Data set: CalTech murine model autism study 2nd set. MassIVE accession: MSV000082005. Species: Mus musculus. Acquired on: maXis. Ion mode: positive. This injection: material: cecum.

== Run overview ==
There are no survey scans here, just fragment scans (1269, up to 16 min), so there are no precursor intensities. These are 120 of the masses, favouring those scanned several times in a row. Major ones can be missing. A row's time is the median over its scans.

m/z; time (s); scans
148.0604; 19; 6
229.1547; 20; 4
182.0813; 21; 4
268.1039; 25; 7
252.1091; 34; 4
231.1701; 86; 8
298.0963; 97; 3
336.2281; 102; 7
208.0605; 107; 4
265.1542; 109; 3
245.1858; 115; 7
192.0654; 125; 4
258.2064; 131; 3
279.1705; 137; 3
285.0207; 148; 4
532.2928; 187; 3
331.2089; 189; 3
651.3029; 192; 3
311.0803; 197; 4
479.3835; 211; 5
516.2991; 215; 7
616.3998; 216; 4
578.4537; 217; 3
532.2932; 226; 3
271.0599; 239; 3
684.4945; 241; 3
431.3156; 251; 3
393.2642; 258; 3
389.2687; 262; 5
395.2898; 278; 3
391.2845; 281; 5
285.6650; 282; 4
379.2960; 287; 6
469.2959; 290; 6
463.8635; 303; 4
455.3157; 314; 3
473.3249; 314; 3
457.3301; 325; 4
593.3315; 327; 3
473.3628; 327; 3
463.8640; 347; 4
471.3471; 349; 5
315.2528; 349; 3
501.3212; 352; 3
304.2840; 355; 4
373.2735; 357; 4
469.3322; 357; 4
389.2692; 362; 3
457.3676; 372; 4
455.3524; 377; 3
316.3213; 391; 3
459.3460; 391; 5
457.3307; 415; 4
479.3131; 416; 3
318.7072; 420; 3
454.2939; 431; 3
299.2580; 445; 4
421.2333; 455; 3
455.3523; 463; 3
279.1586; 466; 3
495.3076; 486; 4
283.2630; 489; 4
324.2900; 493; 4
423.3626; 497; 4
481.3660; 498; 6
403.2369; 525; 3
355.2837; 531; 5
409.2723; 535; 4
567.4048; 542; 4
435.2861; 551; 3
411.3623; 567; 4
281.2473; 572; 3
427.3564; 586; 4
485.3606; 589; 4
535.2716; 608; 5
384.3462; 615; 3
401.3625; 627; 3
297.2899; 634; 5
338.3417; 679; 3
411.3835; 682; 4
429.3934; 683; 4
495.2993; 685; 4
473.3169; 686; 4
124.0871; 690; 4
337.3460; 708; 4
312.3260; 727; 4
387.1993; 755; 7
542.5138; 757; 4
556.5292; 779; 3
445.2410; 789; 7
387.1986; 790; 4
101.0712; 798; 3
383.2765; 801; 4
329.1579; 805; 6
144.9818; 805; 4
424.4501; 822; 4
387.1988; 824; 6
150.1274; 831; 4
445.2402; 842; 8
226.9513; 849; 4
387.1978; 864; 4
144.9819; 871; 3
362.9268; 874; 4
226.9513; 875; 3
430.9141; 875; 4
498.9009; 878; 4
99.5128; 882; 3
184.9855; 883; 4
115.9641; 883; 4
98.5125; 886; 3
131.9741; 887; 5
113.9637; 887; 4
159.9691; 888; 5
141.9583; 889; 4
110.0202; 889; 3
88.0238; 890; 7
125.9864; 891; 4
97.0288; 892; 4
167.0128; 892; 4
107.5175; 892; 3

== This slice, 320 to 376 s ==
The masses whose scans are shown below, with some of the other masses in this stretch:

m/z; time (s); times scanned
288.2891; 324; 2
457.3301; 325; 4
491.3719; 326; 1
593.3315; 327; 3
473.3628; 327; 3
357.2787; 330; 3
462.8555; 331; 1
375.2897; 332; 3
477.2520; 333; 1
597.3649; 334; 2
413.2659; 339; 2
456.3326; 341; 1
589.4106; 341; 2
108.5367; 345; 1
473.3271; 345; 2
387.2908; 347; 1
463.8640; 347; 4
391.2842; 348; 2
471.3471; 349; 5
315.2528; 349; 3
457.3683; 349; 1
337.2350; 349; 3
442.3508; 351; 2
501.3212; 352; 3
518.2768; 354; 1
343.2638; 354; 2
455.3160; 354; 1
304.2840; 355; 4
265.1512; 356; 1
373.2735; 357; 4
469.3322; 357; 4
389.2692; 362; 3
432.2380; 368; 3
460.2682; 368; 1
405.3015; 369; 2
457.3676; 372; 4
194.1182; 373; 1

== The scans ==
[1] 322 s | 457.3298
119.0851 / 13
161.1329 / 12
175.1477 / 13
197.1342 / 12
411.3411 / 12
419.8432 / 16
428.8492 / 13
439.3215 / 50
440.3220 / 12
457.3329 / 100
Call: Tentative composition C29H45O4+.

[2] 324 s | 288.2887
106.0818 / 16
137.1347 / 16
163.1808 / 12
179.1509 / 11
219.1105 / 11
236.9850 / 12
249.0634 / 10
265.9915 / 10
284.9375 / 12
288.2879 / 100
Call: Tentative composition C17H38NO2+. A better scan would help confirm this.

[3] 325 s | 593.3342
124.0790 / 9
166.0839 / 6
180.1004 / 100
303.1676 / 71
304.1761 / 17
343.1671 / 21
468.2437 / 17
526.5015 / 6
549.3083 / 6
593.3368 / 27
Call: [M+H]+ of C33H44N4O6; best candidate, uncertain: Urobilinogen, CCC1=C(C)C(Cc2[nH]c(Cc3[nH]c(CC4NC(=O)C(C)=C4CC)c(C)c3CCC(=O)O)c(CCC(=O)O)c2C)NC1=O. Confidence 0.61.
Ranked candidates for C33H44N4O6 [M+H]+:
  0.61 Urobilinogen, CCC1=C(C)C(Cc2[nH]c(Cc3[nH]c(CC4NC(=O)C(C)=C4CC)c(C)c3CCC(=O)O)c(CCC(=O)O)c2C)NC1=O
  0.05 CCC1=C(C)C(Cc2[nH]c(Cc3[nH]c(CC4NC(=O)C(CC)=C4C)c(C)c3CCC(=O)O)c(CCC(=O)O)c2C)NC1=O
  0.34 none of these
Fragment ions:
  593.3368 = C33H45N4O6+ precursor
  549.3083 = C31H41N4O5+ (C2H4O lost)
  468.2437 = C30H32N2O3+•
  343.1671 = C19H23N2O4+
  304.1761 = C14H26NO6+
  303.1676 = C12H23N4O5+

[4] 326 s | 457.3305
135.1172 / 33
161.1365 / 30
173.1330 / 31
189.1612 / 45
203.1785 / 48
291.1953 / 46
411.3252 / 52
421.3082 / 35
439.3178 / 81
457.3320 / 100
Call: Ion formula C29H45O4+; adduct and structure open. Confidence 0.97.
Ranked candidates for C29H44O4 [M+H]+:
  0.15 30-Norhederagenin, C=C1CCC2(C(=O)O)CCC3(C)C(=CCC4C5(C)CCC(O)C(C)(CO)C5CCC43C)C2C1
  0.85 none of these
Fragment ions:
  457.3320 = C29H45O4+ precursor
  421.3082 = C29H41O2+ (2 H2O lost)
  411.3252 = C28H43O2+ (CH2O2 lost)
  291.1953 = C18H27O3+
  203.1785 = C15H23+
  173.1330 = C13H17+
  135.1172 = C10H15+

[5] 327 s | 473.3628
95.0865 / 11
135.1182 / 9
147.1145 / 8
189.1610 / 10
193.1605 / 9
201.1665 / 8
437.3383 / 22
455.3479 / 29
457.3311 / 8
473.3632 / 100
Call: Likely formula C30H48O4 ([M+H]+, ion C30H49O4+).

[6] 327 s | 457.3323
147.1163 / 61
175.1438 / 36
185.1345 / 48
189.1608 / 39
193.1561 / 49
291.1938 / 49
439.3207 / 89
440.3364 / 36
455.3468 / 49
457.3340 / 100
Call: Ion formula C29H45O4+; adduct and structure open. Much of the strong signal is not assigned to this ion.

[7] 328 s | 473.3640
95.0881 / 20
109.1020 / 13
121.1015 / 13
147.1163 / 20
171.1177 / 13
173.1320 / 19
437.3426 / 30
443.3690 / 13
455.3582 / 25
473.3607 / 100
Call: Ion formula C30H49O4+; adduct and structure open.

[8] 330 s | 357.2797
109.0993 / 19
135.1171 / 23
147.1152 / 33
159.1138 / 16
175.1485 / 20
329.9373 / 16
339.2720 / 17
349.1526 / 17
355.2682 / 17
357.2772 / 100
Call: Tentative composition C24H37O2+. Much of the strong signal is not assigned to this ion.

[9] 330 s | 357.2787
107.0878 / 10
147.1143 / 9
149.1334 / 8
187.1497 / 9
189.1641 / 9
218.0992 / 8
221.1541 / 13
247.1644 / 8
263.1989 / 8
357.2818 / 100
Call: Tentative composition C24H37O2+.

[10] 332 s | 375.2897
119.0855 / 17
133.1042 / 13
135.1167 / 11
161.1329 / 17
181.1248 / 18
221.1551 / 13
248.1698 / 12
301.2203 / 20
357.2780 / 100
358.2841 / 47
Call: Ion formula C24H39O3+; adduct and structure open. Confidence 1.00. Likely class: Steroids and steroid derivatives.
Ranked candidates for C24H38O3 [M+H]+:
  0.07 CC(CCC(=O)O)C1CCC2C3C(=O)CC4CCCCC4(C)C3CCC12C
  0.05 CC(CCC(=O)O)C1CCC2C3CC(=O)C4CCCCC4(C)C3CCC12C
  0.88 none of these
Fragment ions:
  357.2780 = C24H37O2+ (H2O lost)
  221.1551 = C14H21O2+
  161.1329 = C12H17+
  135.1167 = C10H15+
  119.0855 = C9H11+

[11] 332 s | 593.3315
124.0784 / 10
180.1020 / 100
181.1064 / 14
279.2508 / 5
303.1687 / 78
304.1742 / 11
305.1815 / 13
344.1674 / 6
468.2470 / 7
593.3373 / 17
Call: [M+H]+ of C33H44N4O6; best candidate, uncertain: Urobilinogen, CCC1=C(C)C(Cc2[nH]c(Cc3[nH]c(CC4NC(=O)C(C)=C4CC)c(C)c3CCC(=O)O)c(CCC(=O)O)c2C)NC1=O. Confidence 0.61.
Ranked candidates for C33H44N4O6 [M+H]+:
  0.61 Urobilinogen, CCC1=C(C)C(Cc2[nH]c(Cc3[nH]c(CC4NC(=O)C(C)=C4CC)c(C)c3CCC(=O)O)c(CCC(=O)O)c2C)NC1=O
  0.06 CCC1=C(C)C(Cc2[nH]c(Cc3[nH]c(CC4NC(=O)C(CC)=C4C)c(C)c3CCC(=O)O)c(CCC(=O)O)c2C)NC1=O
  0.33 none of these
Fragment ions:
  593.3373 = C33H45N4O6+ precursor
  468.2470 = C26H34N3O5+
  344.1674 = C23H22NO2+
  305.1815 = C12H25N4O5+
  180.1020 = C10H14NO2+

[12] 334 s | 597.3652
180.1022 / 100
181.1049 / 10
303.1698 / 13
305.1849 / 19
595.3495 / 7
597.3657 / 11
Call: Likely formula C33H48N4O6 ([M+H]+, ion C33H49N4O6+). Confidence 0.96. Likely class: Tetrapyrroles and derivatives.
Ranked candidates for C33H48N4O6 [M+H]+:
  0.50 Stercobilinogen, CCC1C(=O)NC(Cc2[nH]c(Cc3[nH]c(CC4NC(=O)C(C)C4CC)c(C)c3CCC(=O)O)c(CCC(=O)O)c2C)C1C
  0.50 none of these
Fragment ions:
  597.3657 = C33H49N4O6+ precursor
  305.1849 = C17H25N2O3+
  303.1698 = C17H23N2O3+
  180.1022 = C10H14NO2+

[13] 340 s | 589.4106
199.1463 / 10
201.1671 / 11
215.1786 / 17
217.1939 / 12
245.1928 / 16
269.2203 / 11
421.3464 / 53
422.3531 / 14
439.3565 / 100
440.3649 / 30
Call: Likely formula C35H56O7 ([M+H]+, ion C35H57O7+). Confidence 0.71.
Fragment ions:
  440.3649 = C30H48O2+•
  439.3565 = C30H47O2+
  422.3531 = C30H46O+•
  421.3464 = C30H45O+
  217.1939 = C16H25+
  215.1786 = C16H23+

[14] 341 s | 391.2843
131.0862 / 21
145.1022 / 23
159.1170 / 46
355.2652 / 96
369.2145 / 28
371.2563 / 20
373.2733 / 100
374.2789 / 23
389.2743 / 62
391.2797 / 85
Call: Mass differences fit H2O to 373.2733, 2 H2O to 355.2652. By mass alone: 159.1170 C12H15+, 145.1022 C11H13+, 131.0862 C10H11+.

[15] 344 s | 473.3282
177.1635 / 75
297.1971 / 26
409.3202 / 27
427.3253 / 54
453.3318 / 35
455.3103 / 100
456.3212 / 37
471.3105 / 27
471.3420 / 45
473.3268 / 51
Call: Tentative composition C29H45O5+.

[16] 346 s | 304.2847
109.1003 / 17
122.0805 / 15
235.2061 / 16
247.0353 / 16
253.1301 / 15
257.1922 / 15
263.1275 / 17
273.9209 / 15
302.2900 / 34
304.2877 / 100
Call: Ion formula C17H38NO3+; adduct and structure open. A better scan would help confirm this. Much of the strong signal is not assigned to this ion.

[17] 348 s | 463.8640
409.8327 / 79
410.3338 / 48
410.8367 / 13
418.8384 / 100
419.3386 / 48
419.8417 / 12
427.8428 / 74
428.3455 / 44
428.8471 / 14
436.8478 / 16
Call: Mass differences fit 2 H2O to 427.8428, 3 H2O to 409.8327.

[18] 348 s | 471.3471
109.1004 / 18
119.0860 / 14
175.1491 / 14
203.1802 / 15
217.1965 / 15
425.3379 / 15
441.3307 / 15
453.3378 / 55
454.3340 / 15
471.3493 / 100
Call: Likely formula C30H46O4 ([M+H]+, ion C30H47O4+). Confidence 0.85.
Ranked candidates for C30H46O4 [M+H]+:
  0.44 enoxolone, CC1(C(=O)O)CCC2(C)CCC3(C)C(=CC(=O)C4C5(C)CCC(O)C(C)(C)C5CCC43C)C2C1
  0.08 C=C(C)C1CCC2(C(=O)O)CCC3(C)C(CCC4C5(C)CCC(=O)C(C)(C)C5C(O)CC43C)C12
  0.06 CC1(C)CCC2(C(=O)O)CCC3(C)C(=CCC4C5(C)CCC(=O)C(C)(CO)C5CCC43C)C2C1
  0.03 C=C(C)C1CCC2(C(=O)O)CCC3(C)C(CCC4C5(C)CCC(O)C(C)(C=O)C5CCC43C)C12
  0.39 none of these
Fragment ions:
  471.3493 = C30H47O4+ precursor
  453.3378 = C30H45O3+ (H2O lost)
  217.1965 = C16H25+
  203.1802 = C15H23+
  175.1491 = C13H19+
  119.0860 = C9H11+
  109.1004 = C8H13+

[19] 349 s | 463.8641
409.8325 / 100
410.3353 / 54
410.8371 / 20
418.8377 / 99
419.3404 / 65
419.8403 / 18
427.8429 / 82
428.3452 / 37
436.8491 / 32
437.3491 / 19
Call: Mass differences fit 2 H2O to 427.8429, 3 H2O to 409.8325.

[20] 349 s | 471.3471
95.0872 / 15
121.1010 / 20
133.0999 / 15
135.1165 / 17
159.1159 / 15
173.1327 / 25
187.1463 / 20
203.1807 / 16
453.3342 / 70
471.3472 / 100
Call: Ion formula C30H47O4+; adduct and structure open. Confidence 0.99.
Fragment ions:
  471.3472 = C30H47O4+ precursor
  453.3342 = C30H45O3+ (H2O lost)
  203.1807 = C15H23+
  173.1327 = C13H17+
  159.1159 = C12H15+
  135.1165 = C10H15+
  121.1010 = C9H13+

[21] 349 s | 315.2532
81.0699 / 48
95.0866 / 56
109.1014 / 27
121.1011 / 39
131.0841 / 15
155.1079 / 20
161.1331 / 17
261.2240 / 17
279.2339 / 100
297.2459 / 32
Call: Likely formula C18H34O4 ([M+H]+, ion C18H35O4+). Confidence 0.84.
Ranked candidates for C18H34O4 [M+H]+:
  0.07 18-hydroxy-(9,10)-epoxy-octadecanoate, O=C(O)CCCCCCCC1OC1CCCCCCCCO
  0.93 none of these
Fragment ions:
  279.2339 = C18H31O2+ (2 H2O lost)
  161.1331 = C12H17+
  155.1079 = C9H15O2+
  121.1011 = C9H13+
  109.1014 = C8H13+
  95.0866 = C7H11+
  81.0699 = C6H9+

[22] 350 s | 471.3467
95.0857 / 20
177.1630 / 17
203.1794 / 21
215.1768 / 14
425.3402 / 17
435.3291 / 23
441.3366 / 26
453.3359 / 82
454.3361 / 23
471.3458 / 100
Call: Likely formula C30H46O4 ([M+H]+, ion C30H47O4+). Confidence 0.85.
Fragment ions:
  471.3458 = C30H47O4+ precursor
  453.3359 = C30H45O3+ (H2O lost)
  441.3366 = C29H45O3+ (CH2O lost)
  435.3291 = C30H43O2+ (2 H2O lost)
  425.3402 = C29H45O2+ (CH2O2 lost)
  203.1794 = C15H23+
  177.1630 = C13H21+
  95.0857 = C7H11+

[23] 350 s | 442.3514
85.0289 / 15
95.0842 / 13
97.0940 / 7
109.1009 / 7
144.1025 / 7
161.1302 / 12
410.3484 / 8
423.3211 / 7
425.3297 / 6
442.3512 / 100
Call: Fragments are those of a acylcarnitine. Mass fits CAR 18:1;O, C25H47NO5, as [M+H]+. Only the carbons, unsaturation and extra oxygens of the chain are known.
Fragment ions:
  442.3512 = C25H48NO5+ precursor
  425.3297 = C25H45O5+ (NH3 lost)
  144.1025 = C7H14NO2+
  109.1009 = C8H13+
  85.0289 = C4H5O2+

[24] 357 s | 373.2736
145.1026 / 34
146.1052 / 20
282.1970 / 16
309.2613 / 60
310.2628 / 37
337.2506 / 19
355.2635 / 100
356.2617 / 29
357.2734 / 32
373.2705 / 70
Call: Mass differences fit H2O to 355.2635, 2 H2O to 337.2506. By mass alone: 145.1026 C11H13+.

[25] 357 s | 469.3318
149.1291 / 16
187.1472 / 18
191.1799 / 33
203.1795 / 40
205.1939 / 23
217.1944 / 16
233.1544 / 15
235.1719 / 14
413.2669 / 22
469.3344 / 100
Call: Ion formula C30H45O4+; adduct and structure open. Confidence 1.00.
Ranked candidates:
  0.27 3-oxoglycyrrhetinic acid, CC1(C(=O)O)CCC2(C)CCC3(C)C(=CC(=O)C4C5(C)CCC(=O)C(C)(C)C5CCC43C)C2C1 as [M+H]+
  0.12 CC1(C(=O)O)CCC2(C(=O)O)CCC3(C)C(=CCC4C5(C)CCC(O)C(C)(C)C5CCC43C)C2C1 as [M+H-H2O]+
  0.06 CC1(C)CCC2(C)CCC3(C)C(=CC(=O)C4C5(C)CCC(=O)C(C)(C(=O)O)C5CCC43C)C2C1 as [M+H]+
  0.05 Glabrolide, CC12CC(OC1=O)C1(C)CCC3(C)C(=CC(=O)C4C5(C)CCC(O)C(C)(C)C5CCC43C)C1C2 as [M+H]+
  0.50 none of these
Fragment ions:
  469.3344 = C30H45O4+ precursor
  413.2669 = C26H37O4+ (C4H8 lost)
  233.1544 = C15H21O2+
  217.1944 = C16H25+
  205.1939 = C15H25+
  203.1795 = C15H23+
  191.1799 = C14H23+
  187.1472 = C14H19+

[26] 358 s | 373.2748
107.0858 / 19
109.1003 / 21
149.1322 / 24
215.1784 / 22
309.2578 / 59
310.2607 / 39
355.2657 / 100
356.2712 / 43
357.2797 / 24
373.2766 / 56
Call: Ion formula C24H37O3+; adduct and structure open.

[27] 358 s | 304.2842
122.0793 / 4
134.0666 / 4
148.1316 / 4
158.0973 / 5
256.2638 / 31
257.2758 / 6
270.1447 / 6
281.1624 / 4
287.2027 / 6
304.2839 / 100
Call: Tentative composition C17H38NO3+. A better scan would help confirm this.

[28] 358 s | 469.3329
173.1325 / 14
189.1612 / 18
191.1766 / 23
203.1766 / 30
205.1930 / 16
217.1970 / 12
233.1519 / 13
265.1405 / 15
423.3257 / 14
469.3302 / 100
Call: Tentative composition C30H45O4+.

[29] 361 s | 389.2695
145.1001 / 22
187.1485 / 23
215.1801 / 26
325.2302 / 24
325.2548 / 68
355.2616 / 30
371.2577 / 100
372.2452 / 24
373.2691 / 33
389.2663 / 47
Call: Ion formula C24H37O4+; adduct and structure open. Confidence 0.95.
Ranked candidates for C24H36O4 [M+H]+:
  0.24 3,12-Diketocholanic acid, CC(CCC(=O)O)C1CCC2C3CCC4CC(=O)CCC4(C)C3CC(=O)C12C
  0.76 none of these
Fragment ions:
  389.2663 = C24H37O4+ precursor
  371.2577 = C24H35O3+ (H2O lost)
  325.2548 = C23H33O+ (CH2O2 + H2O lost)
  215.1801 = C16H23+
  187.1485 = C14H19+

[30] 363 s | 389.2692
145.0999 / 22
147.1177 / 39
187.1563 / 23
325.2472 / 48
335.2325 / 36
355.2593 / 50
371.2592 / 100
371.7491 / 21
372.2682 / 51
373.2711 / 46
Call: Likely formula C24H36O4 ([M+H]+, ion C24H37O4+).

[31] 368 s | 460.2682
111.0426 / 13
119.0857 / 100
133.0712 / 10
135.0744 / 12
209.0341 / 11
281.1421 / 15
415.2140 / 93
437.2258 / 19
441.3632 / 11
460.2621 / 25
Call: Tentative composition C26H38NO6+. A better scan would help confirm this. Confidence 0.72.
Fragment ions:
  415.2140 = C24H31O6+ (C2H7N lost)
  281.1421 = C18H19NO2+•
  119.0857 = C9H11+

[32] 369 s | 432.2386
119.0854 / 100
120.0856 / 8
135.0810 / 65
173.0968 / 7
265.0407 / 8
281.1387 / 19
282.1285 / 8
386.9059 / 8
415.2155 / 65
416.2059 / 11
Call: Tentative composition C24H34NO6+. Confidence 0.90.
Fragment ions:
  416.2059 = C23H30NO6+ (CH4 lost)
  415.2155 = C24H31O6+ (NH3 lost)
  281.1387 = C15H21O5+
  173.0968 = C12H13O+
  135.0810 = C9H11O+
  119.0854 = C9H11+

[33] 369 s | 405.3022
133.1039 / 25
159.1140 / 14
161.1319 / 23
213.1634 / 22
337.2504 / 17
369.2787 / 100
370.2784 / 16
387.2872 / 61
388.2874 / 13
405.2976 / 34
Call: Tentative composition C25H41O4+. Confidence 0.81.
Ranked candidates for C25H40O4 [M+H]+:
  0.07 COC(=O)CCC(C)C1CCC2C3CCC4CC(=O)CCC4(C)C3CC(O)C12C
  0.06 COC(=O)CCC(C)C1CCC2C3C(=O)CC4CC(O)CCC4(C)C3CCC12C
  0.03 7b-Hydroxy-3-oxo-5b-cholan-24-oate, COC(=O)CCC(C)C1CCC2C3C(O)CC4CC(=O)CCC4(C)C3CCC12C
  0.84 none of these
Fragment ions:
  405.2976 = C25H41O4+ precursor
  387.2872 = C25H39O3+ (H2O lost)
  369.2787 = C25H37O2+ (2 H2O lost)
  213.1634 = C16H21+
  161.1319 = C12H17+

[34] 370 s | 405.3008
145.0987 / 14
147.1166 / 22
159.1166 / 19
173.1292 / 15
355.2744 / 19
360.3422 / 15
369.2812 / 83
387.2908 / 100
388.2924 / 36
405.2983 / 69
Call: Ion formula C25H41O4+; adduct and structure open.

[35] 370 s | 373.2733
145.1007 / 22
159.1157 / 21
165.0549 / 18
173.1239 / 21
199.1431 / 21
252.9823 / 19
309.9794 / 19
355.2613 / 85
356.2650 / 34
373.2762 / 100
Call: Ion formula C24H37O3+; adduct and structure open. Much of the strong signal is not assigned to this ion.

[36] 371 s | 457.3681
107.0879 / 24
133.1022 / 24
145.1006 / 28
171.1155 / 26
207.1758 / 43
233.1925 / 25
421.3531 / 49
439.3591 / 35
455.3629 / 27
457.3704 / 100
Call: Ion formula C30H49O3+; adduct and structure open.

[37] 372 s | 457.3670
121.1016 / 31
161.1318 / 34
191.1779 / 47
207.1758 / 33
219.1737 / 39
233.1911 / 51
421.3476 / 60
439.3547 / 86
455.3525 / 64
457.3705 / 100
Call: Likely formula C30H48O3 ([M+H]+, ion C30H49O3+).

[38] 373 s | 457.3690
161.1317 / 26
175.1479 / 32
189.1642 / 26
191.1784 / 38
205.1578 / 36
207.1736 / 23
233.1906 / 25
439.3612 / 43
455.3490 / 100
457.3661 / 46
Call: Likely formula C30H48O3 ([M+H]+, ion C30H49O3+). Confidence 0.91.
Fragment ions:
  457.3661 = C30H49O3+ precursor
  439.3612 = C30H47O2+ (H2O lost)
  233.1906 = C16H25O+
  207.1736 = C14H23O+
  205.1578 = C14H21O+
  191.1784 = C14H23+
  189.1642 = C14H21+
  175.1479 = C13H19+
  161.1317 = C12H17+

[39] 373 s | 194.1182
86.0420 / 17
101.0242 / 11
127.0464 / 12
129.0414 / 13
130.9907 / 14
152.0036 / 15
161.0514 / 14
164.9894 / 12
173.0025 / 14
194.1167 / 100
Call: Tentative composition C11H16NO2+. A better scan would help confirm this. Much of the strong signal is not assigned to this ion.

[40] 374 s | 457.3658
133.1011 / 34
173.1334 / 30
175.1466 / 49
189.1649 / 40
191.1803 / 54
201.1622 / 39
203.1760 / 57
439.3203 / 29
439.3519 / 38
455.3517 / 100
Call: Tentative composition C30H49O3+.

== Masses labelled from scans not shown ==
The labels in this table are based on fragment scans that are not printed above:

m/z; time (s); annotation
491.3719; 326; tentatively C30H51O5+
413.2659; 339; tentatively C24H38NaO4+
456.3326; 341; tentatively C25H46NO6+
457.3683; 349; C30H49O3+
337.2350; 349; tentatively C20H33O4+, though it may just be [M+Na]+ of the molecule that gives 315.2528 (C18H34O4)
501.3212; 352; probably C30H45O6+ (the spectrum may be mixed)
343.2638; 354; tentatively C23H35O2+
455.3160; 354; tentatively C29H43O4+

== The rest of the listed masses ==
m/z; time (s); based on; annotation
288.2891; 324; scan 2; tentatively C17H38NO2+
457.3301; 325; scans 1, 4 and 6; tentatively C29H45O4+
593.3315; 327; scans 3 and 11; tentatively Urobilinogen, C33H44N4O6 [M+H]+
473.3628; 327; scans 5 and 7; probably C30H48O4 [M+H]+
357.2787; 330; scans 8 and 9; tentatively C24H37O2+ (the spectrum may be mixed)
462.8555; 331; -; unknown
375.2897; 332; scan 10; C24H39O3+
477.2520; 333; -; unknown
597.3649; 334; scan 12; probably C33H48N4O6 [M+H]+
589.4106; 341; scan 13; probably C35H56O7 [M+H]+
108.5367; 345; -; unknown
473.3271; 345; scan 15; tentatively C29H45O5+
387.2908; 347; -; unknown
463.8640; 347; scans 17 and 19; unknown
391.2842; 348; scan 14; unknown
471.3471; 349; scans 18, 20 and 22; probably C30H46O4 [M+H]+
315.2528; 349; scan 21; probably C18H34O4 [M+H]+
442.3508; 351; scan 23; CAR 18:1;O, C25H47NO5 [M+H]+
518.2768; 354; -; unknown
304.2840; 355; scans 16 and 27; probably C17H38NO3+ (the spectrum may be mixed)
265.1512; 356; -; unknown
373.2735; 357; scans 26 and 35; probably C24H37O3+
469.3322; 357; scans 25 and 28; C30H45O4+
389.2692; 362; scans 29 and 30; probably C24H36O4 [M+H]+
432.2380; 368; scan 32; tentatively C24H34NO6+
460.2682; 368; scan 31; tentatively C26H38NO6+
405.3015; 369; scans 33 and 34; tentatively C25H41O4+
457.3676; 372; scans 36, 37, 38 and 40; probably C30H48O3 [M+H]+
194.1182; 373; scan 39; tentatively C11H16NO2+ (the spectrum may be mixed)